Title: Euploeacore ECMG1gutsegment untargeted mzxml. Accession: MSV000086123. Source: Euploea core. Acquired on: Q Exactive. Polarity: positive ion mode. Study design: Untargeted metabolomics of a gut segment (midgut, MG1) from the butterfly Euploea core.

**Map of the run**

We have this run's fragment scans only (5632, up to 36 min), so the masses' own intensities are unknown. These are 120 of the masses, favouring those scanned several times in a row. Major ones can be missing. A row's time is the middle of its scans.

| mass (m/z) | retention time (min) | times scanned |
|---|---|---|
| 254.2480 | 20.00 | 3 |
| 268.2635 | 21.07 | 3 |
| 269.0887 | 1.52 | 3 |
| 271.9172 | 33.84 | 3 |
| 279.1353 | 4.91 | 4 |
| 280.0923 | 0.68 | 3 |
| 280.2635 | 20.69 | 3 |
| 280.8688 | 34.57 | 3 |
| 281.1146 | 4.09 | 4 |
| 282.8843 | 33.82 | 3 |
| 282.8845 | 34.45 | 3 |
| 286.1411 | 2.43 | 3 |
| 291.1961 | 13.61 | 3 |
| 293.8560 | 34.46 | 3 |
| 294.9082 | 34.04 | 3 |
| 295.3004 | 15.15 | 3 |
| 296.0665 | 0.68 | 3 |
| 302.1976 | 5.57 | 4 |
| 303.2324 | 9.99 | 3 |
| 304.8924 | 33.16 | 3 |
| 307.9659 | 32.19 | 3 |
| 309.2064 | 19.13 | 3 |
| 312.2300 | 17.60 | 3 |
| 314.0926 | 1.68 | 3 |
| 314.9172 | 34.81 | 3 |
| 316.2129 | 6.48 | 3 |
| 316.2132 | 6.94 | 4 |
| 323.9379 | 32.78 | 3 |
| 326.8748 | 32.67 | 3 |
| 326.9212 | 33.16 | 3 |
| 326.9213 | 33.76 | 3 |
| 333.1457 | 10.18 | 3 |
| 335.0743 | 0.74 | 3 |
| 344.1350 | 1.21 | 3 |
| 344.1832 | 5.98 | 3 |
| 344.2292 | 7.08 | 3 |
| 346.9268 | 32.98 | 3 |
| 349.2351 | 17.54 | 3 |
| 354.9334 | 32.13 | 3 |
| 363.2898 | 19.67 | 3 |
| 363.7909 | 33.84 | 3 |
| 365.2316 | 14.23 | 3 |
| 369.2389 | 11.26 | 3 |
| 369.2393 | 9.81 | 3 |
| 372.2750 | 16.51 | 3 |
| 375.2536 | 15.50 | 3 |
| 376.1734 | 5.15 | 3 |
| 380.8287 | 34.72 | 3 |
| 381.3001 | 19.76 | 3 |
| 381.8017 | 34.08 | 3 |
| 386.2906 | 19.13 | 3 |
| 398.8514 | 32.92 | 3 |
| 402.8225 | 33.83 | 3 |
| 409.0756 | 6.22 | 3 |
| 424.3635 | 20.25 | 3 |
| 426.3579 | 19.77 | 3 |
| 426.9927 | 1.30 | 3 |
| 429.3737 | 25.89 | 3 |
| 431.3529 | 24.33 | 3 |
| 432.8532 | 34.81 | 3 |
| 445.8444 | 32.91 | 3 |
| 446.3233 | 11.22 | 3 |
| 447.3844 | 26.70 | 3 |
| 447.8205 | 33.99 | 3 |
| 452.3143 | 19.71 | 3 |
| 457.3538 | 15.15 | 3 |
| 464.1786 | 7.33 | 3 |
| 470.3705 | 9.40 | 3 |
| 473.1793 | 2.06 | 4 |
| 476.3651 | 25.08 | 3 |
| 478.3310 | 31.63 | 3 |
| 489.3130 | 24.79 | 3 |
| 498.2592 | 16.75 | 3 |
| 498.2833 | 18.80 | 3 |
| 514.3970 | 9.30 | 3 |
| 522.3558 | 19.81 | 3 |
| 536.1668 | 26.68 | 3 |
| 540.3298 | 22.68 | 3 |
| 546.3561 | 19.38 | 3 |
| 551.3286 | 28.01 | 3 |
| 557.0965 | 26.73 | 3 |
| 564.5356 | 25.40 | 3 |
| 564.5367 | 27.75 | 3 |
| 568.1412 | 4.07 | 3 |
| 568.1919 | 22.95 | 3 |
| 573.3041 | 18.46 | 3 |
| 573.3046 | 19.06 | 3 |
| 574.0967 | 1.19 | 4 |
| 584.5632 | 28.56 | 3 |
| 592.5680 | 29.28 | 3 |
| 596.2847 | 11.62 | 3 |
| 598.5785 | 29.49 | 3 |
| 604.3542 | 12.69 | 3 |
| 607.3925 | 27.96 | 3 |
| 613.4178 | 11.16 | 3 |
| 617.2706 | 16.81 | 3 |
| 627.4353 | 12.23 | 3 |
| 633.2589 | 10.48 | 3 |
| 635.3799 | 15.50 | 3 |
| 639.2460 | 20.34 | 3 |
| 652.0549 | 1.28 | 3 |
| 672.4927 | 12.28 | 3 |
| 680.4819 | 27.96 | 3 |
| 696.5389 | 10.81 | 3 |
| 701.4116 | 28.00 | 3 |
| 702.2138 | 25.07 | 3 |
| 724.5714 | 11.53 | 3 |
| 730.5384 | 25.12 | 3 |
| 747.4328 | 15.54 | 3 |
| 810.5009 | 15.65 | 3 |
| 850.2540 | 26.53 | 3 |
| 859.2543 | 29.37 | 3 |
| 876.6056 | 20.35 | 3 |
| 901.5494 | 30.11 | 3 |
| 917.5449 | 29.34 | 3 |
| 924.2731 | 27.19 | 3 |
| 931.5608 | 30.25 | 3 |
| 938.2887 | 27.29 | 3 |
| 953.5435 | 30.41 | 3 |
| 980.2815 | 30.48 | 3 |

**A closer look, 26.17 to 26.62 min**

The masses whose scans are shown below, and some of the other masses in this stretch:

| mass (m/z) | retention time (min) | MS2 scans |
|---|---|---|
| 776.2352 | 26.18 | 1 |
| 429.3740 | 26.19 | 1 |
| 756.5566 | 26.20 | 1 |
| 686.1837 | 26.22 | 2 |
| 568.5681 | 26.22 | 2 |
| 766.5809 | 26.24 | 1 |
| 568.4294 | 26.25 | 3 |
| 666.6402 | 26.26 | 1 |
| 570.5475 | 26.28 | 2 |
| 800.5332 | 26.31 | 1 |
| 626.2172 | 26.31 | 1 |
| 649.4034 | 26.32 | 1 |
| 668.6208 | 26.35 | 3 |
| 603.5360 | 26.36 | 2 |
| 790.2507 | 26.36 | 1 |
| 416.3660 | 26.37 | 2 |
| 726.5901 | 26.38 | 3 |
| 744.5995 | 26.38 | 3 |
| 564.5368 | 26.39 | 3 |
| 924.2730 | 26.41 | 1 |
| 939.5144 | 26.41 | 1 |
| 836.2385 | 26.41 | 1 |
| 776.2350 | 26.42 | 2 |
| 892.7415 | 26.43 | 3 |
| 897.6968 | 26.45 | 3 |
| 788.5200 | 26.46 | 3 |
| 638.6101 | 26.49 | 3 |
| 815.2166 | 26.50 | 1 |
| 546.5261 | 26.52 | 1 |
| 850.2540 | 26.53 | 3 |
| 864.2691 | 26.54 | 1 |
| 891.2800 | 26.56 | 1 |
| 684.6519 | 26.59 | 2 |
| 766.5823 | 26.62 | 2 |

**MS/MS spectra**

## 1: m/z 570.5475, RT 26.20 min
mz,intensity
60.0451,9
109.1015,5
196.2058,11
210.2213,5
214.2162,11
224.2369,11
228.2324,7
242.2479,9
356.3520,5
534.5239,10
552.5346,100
Likely formula C35H71NO4 ([M+H]+, ion C35H72NO4+). Likely class: Sphingolipids.

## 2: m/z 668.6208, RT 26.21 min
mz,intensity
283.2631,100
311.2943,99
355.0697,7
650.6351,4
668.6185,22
Formula candidates: C41H82NO5+ 0.80. If right, neutral C41H78O5, [M+NH4]+. If C41H82NO5+: fragments: 311.2943 C20H39O2+, 283.2631 C18H35O2+.

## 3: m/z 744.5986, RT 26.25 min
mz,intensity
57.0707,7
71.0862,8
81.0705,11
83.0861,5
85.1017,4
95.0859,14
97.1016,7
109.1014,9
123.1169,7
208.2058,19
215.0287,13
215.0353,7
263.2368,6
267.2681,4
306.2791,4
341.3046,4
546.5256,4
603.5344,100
Fragment formulas: 603.5344 C39H71O4+, 208.2058 C14H26N+, 95.0859 C7H11+. Best ion formula, uncertain: C42H82NO9+.

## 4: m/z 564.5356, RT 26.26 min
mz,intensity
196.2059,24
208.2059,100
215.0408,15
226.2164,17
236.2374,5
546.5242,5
Peaks explained: 208.2059 C14H26N+, 196.2059 C13H26N+. Likely formula C36H69NO3 ([M+H]+, ion C36H70NO3+).

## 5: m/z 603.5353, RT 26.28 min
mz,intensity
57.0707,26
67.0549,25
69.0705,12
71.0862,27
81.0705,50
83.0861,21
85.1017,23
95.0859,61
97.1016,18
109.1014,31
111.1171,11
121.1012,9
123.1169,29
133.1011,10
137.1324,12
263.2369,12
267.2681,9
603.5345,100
Assigned ions: 123.1169 C9H15+, 109.1014 C8H13+, 95.0859 C7H11+, 81.0705 C6H9+, 71.0862 C5H11+, 57.0707 C4H9+. The ion is C39H71O4+. Likely class: Glycerolipids.

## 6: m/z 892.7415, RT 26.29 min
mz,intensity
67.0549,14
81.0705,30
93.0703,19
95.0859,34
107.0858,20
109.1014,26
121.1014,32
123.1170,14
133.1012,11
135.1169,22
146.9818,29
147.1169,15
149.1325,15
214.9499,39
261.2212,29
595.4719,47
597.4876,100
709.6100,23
Peaks explained: 597.4876 C39H65O4+, 595.4719 C39H63O4+, 261.2212 C18H29O+, 121.1014 C9H13+, 95.0859 C7H11+, 81.0705 C6H9+. [M+NH4]+ of TG 54:8, C57H94O6 (rule-based lipid annotation). Only the total of carbons and double bonds is known.

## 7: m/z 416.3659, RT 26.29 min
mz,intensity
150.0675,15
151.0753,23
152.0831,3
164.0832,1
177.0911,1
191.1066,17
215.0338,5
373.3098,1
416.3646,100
Formula candidates: C24H51NO2P+ 0.15.

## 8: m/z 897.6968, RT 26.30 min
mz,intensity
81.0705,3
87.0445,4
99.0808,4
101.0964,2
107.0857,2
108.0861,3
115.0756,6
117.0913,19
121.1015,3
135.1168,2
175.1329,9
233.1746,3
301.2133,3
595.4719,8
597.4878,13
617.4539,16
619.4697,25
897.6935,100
Assigned product ions: 619.4697 C39H64NaO4+, 117.0913 C6H13O2+. Best ion formula, uncertain: C57H94NaO6+.

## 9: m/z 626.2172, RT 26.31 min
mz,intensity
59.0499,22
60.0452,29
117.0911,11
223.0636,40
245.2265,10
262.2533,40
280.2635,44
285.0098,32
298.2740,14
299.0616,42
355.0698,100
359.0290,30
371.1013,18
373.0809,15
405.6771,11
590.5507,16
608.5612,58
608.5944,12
Fragments with one fitting formula: 117.0911 C6H13O2+, 60.0452 C2H6NO+, 59.0499 C3H7O+.

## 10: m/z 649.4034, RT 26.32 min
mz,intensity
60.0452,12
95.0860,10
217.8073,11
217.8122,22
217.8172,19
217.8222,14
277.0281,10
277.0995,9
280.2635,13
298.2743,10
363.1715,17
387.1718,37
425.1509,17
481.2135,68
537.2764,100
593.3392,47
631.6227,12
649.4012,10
Neutral losses: C4H8 to 593.3392. Fragments with one fitting formula: 95.0860 C7H11+, 60.0452 C2H6NO+.

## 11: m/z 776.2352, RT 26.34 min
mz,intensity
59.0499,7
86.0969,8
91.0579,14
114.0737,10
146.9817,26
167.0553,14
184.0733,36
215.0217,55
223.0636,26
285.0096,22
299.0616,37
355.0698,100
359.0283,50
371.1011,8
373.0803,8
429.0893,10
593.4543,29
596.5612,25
Reads as siloxane background ion. A better scan would help confirm this.

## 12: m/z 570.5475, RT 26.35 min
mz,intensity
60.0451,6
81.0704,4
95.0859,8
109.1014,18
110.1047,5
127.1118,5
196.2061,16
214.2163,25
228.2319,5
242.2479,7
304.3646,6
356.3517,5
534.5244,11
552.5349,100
Peaks explained: 552.5349 C35H70NO3+, 214.2163 C13H28NO+, 109.1014 C8H13+. A weak lead: Cer 35:0;O3, C35H71NO4, [M+H]+.

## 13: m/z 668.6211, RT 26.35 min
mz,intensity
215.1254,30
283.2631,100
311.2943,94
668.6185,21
Best ion formula, uncertain: C41H82NO5+.

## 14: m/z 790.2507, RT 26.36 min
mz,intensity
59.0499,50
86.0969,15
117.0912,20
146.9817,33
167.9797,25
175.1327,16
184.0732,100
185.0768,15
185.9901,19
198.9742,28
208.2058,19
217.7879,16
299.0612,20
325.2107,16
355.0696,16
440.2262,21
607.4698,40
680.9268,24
Fragments with one fitting formula: 117.0912 C6H13O2+, 86.0969 C5H12N+, 59.0499 C3H7O+.

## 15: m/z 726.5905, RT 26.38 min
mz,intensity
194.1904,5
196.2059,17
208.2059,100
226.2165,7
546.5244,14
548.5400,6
Assigned ions: 546.5244 C36H68NO2+, 226.2165 C14H28NO+, 208.2059 C14H26N+, 196.2059 C13H26N+. Likely formula C42H79NO8 ([M+H]+, ion C42H80NO8+). Likely class: Sphingolipids.

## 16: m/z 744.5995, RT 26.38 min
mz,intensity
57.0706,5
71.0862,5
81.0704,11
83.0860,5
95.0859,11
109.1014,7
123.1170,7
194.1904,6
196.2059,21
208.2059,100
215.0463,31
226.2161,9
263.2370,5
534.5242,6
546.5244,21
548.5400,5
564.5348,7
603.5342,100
Fragment formulas: 603.5342 C39H71O4+, 546.5244 C36H68NO2+, 208.2059 C14H26N+. Best ion formula, uncertain: C42H82NO9+.

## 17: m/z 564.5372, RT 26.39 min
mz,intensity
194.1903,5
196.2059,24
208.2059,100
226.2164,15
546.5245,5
Fragments: 226.2164 C14H28NO+, 208.2059 C14H26N+, 196.2059 C13H26N+. Likely formula C36H69NO3 ([M+H]+, ion C36H70NO3+). Likely class: Sphingolipids.

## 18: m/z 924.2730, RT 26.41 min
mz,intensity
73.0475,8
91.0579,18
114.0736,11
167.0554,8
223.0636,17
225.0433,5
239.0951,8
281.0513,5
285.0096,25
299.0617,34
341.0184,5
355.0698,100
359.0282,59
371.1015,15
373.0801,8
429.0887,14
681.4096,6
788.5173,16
Reads as siloxane background ion.

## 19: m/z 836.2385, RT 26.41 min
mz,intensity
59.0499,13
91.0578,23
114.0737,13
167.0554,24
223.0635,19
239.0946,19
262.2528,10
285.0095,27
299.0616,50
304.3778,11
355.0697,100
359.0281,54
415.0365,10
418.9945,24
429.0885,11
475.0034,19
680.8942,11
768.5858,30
Fragments with one fitting formula: 59.0499 C3H7O+.

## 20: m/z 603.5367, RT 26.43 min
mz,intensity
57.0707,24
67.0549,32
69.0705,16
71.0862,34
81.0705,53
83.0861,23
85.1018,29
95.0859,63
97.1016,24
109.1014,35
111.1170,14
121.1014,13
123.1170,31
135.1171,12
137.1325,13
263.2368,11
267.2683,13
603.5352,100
Fragment formulas: 109.1014 C8H13+, 95.0859 C7H11+, 81.0705 C6H9+. Likely formula C39H72O5 ([M+H-H2O]+, ion C39H71O4+).

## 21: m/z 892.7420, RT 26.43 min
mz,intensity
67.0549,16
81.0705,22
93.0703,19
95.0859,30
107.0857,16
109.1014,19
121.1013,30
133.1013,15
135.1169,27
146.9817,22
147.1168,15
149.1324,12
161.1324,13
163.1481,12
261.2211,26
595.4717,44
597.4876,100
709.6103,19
Fragments: 597.4876 C39H65O4+, 595.4717 C39H63O4+. Lipid: TG 54:8 (C57H94O6, [M+NH4]+).

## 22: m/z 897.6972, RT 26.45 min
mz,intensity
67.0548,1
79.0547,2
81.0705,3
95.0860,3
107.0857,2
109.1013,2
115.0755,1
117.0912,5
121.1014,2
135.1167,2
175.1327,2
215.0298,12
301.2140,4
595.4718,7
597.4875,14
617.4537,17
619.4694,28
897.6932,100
Assigned ions: 619.4694 C39H64NaO4+, 617.4537 C39H62NaO4+, 117.0912 C6H13O2+. Likely formula C57H94O6 ([M+Na]+, ion C57H94NaO6+). Likely class: Glycerolipids.

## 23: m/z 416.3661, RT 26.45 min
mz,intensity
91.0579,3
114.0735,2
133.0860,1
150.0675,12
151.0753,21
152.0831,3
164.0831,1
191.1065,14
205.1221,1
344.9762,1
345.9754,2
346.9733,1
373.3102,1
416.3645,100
Formula candidates: C24H51NO2P+ 0.10.

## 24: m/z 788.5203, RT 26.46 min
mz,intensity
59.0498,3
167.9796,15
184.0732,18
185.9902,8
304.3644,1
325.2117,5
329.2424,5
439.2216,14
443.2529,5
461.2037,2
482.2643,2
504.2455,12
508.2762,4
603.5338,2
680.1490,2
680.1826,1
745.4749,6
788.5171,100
Fragment formulas: 482.2643 C23H42NNaO6P+, 443.2529 C21H41NaO6P+, 439.2216 C21H37NaO6P+, 59.0498 C3H7O+. Best ion formula, uncertain: C43H76NNaO8P+.

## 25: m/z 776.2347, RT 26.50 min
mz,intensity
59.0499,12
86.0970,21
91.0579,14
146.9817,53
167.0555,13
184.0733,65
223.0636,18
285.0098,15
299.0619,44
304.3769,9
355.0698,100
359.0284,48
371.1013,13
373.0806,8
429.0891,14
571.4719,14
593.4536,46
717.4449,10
Fragments with one fitting formula: 86.0970 C5H12N+, 59.0499 C3H7O+.

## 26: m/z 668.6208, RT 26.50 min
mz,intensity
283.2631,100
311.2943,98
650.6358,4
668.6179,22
Assigned ions: 311.2943 C20H39O2+, 283.2631 C18H35O2+. Best ion formula, uncertain: C41H82NO5+.

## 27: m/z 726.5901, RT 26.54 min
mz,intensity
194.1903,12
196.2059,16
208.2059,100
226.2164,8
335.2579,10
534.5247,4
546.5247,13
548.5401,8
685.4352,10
Assigned product ions: 546.5247 C36H68NO2+, 335.2579 C21H35O3+, 226.2164 C14H28NO+, 208.2059 C14H26N+, 196.2059 C13H26N+, 194.1903 C13H24N+. Likely formula C42H79NO8 ([M+H]+, ion C42H80NO8+). Likely class: Sphingolipids.

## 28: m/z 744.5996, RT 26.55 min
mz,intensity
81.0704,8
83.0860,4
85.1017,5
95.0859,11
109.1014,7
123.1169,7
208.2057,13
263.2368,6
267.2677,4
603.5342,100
Fragments: 603.5342 C39H71O4+, 208.2057 C14H26N+, 95.0859 C7H11+. Best ion formula, uncertain: C42H82NO9+.

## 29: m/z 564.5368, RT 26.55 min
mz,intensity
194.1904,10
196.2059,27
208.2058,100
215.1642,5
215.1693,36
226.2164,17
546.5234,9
Peaks explained: 208.2058 C14H26N+, 196.2059 C13H26N+. Likely formula C36H69NO3 ([M+H]+, ion C36H70NO3+). Likely class: Sphingolipids.

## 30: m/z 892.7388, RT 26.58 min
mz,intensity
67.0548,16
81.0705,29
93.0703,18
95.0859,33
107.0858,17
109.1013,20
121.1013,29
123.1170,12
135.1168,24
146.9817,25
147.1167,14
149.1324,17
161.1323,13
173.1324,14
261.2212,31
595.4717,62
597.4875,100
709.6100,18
Peaks explained: 597.4875 C39H65O4+, 595.4717 C39H63O4+. triacylglycerol; TG 54:8; C57H94O6; [M+NH4]+. Only the total of carbons and double bonds is known.

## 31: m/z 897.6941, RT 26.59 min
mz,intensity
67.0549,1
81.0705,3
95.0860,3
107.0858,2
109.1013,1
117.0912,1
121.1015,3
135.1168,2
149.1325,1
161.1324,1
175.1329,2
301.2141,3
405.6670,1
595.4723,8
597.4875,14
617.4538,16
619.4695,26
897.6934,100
Assigned ions: 619.4695 C39H64NaO4+, 617.4538 C39H62NaO4+, 301.2141 C18H30NaO2+, 121.1015 C9H13+, 95.0860 C7H11+, 81.0705 C6H9+. Likely formula C57H94O6 ([M+Na]+, ion C57H94NaO6+). Likely class: Glycerolipids.

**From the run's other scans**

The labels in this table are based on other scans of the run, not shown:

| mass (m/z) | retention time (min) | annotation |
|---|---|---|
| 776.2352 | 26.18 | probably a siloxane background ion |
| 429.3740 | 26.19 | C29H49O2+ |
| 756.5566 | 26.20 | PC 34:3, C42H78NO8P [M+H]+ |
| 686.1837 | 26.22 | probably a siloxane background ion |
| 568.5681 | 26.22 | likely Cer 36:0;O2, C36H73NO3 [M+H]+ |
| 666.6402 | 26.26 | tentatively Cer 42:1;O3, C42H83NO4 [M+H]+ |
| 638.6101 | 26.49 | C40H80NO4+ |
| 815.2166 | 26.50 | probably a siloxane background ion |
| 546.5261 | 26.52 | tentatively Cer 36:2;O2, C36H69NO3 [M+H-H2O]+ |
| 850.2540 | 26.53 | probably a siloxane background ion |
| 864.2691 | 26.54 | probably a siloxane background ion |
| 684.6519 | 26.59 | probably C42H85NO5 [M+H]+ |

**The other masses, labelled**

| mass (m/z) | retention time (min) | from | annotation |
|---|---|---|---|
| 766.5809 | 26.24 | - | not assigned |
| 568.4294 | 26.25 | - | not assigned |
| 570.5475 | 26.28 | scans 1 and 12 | tentatively Cer 35:0;O3, C35H71NO4 [M+H]+ |
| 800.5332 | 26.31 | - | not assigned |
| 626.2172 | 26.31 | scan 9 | not assigned |
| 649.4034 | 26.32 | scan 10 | not assigned |
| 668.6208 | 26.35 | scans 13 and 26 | tentatively C41H82NO5+ |
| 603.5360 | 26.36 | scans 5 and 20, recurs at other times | probably C39H72O5 [M+H-H2O]+ (perhaps background, or a peak's tail) |
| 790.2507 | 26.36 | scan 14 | not assigned |
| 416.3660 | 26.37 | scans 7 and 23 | not assigned |
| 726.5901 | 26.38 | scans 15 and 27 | probably C42H79NO8 [M+H]+ |
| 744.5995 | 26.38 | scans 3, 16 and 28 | tentatively C42H82NO9+ |
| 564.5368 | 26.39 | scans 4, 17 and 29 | probably C36H69NO3 [M+H]+ |
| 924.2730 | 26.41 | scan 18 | probably a siloxane background ion |
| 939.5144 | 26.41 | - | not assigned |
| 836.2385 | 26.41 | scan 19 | not assigned |
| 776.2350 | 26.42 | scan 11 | probably a siloxane background ion |
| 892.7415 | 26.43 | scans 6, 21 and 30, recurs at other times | TG 54:8, C57H94O6 [M+NH4]+ (perhaps background, or a peak's tail) |
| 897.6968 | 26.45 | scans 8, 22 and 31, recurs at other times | probably C57H94O6 [M+Na]+ (perhaps background, or a peak's tail) |
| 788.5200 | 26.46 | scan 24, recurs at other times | tentatively C43H76NNaO8P+ (perhaps background, or a peak's tail) |
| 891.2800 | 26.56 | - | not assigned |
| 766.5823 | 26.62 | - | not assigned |